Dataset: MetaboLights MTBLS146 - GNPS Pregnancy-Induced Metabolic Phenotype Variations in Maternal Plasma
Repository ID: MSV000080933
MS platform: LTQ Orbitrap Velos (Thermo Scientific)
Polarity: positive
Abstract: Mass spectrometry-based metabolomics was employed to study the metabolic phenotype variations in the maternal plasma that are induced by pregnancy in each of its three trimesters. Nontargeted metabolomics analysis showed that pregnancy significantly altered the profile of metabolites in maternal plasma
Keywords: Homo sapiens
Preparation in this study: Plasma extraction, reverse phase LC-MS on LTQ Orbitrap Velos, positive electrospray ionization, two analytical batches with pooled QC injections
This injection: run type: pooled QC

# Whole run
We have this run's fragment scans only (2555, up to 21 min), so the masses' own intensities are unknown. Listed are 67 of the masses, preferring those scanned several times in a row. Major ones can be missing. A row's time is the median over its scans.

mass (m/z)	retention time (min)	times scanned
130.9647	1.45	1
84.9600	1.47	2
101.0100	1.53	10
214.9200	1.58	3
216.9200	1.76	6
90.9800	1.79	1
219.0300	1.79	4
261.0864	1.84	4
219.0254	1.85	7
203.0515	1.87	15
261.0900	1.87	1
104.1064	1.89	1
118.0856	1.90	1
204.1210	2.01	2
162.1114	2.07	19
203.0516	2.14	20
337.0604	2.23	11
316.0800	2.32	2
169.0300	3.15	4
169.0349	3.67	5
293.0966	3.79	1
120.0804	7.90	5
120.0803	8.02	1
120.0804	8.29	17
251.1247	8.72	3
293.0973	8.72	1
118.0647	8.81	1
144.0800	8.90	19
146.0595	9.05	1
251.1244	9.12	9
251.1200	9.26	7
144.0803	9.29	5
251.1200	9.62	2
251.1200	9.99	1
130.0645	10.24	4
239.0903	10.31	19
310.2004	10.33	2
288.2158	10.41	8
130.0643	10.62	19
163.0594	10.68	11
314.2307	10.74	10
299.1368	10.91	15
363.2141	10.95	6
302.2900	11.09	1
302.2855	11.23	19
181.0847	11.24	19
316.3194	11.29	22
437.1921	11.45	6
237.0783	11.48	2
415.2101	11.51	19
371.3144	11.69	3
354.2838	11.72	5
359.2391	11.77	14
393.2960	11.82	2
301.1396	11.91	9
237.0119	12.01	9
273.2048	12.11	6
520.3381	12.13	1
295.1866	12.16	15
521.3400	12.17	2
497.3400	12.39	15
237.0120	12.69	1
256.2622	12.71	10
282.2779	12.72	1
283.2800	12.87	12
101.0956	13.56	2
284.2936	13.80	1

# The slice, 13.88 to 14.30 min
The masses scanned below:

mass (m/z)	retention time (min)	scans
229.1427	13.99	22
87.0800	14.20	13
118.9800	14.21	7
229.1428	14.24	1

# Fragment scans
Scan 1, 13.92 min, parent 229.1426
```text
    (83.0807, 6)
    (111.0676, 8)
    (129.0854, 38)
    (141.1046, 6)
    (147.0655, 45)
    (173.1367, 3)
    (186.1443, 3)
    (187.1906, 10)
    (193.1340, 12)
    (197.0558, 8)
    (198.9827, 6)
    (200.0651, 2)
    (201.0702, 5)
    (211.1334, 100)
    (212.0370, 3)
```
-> Tentative composition C12H21O4+. A better scan would help confirm this.
Annotated peaks:
m/z 147.0655 C6H11O4+
m/z 211.1334 C12H19O3+

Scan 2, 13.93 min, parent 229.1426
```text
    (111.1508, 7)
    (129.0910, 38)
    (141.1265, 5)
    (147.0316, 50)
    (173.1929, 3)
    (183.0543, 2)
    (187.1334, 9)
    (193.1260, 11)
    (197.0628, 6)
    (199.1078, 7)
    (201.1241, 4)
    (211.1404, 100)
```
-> Tentative composition C12H21O4+. A better scan would help confirm this. Some main peaks are unassigned, so the spectrum may be mixed.

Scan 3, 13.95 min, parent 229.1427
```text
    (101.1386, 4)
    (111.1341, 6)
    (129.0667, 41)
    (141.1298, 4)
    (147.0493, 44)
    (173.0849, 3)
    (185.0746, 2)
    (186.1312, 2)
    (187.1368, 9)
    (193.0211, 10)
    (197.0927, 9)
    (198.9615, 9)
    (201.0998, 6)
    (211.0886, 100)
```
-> Tentative composition C12H21O4+. A better scan would help confirm this. Some main peaks are unassigned, so the spectrum may be mixed.

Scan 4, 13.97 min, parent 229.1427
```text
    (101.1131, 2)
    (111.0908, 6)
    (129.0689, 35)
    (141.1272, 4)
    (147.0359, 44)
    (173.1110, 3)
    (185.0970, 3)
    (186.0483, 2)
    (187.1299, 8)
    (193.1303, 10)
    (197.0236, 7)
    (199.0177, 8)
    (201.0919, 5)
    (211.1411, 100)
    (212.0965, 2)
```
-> Tentative composition C12H21O4+. A better scan would help confirm this. Some main peaks are unassigned, so the spectrum may be mixed.

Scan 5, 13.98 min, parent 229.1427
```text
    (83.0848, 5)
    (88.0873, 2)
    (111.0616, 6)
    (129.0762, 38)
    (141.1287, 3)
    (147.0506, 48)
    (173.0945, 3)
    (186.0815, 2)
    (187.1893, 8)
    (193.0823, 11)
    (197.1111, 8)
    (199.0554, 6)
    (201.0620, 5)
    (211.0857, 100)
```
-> Tentative composition C12H21O4+. A better scan would help confirm this. Some main peaks are unassigned, so the spectrum may be mixed.

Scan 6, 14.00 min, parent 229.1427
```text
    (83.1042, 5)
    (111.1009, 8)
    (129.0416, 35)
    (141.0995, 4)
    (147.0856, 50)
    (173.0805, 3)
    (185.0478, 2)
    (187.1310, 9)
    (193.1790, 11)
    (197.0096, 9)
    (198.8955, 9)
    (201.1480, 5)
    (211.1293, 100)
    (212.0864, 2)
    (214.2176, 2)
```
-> Tentative composition C12H21O4+. A better scan would help confirm this.

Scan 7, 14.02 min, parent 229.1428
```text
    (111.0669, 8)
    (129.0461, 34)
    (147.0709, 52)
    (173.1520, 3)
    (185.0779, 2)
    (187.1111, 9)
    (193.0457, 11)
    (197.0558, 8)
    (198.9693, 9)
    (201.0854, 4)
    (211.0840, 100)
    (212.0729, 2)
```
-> Tentative composition C12H21O4+. A better scan would help confirm this. Some main peaks are unassigned, so the spectrum may be mixed.

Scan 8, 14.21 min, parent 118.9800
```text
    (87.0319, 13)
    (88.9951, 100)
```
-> Likely inorganic or metal-containing ion. A better scan would help confirm this.

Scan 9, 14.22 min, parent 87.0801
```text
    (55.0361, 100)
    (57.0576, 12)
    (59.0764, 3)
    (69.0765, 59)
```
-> Tentative composition C5H11O+. A better scan would help confirm this. Some main peaks are unassigned, so the spectrum may be mixed.

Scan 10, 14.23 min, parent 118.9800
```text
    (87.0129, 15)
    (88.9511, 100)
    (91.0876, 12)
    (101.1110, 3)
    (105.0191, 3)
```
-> Likely inorganic or metal-containing ion. A better scan would help confirm this.

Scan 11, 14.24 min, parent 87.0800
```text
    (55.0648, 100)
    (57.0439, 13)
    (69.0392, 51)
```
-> Tentative composition C5H11O+. Some main peaks are unassigned, so the spectrum may be mixed.

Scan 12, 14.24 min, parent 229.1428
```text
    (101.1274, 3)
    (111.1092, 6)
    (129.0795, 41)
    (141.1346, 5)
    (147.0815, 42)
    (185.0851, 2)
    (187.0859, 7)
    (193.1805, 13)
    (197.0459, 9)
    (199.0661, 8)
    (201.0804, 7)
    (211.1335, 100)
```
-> Tentative composition C12H21O4+. A better scan would help confirm this.
Annotated peaks:
m/z 147.0815 C10H11O+
m/z 211.1335 C12H19O3+

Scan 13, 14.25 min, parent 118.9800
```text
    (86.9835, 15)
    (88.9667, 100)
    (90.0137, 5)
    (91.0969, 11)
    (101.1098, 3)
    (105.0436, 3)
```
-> Likely inorganic or metal-containing ion. A better scan would help confirm this.

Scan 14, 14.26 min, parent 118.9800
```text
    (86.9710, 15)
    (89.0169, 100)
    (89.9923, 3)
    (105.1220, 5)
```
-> Likely inorganic or metal-containing ion. A better scan would help confirm this.

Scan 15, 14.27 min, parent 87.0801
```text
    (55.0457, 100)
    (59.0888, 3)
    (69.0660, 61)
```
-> Tentative composition C5H11O+. A better scan would help confirm this. Some main peaks are unassigned, so the spectrum may be mixed.

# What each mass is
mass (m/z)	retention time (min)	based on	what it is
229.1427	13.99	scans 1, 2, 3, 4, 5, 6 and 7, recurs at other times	tentatively C12H21O4+ (perhaps background, or a peak's tail)
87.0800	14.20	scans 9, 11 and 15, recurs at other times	tentatively C5H11O+ (the spectrum may be mixed) (perhaps background, or a peak's tail)
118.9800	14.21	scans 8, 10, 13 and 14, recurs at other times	probably an inorganic or metal-containing ion (perhaps background, or a peak's tail)
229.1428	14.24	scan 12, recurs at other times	tentatively C12H21O4+ (perhaps background, or a peak's tail)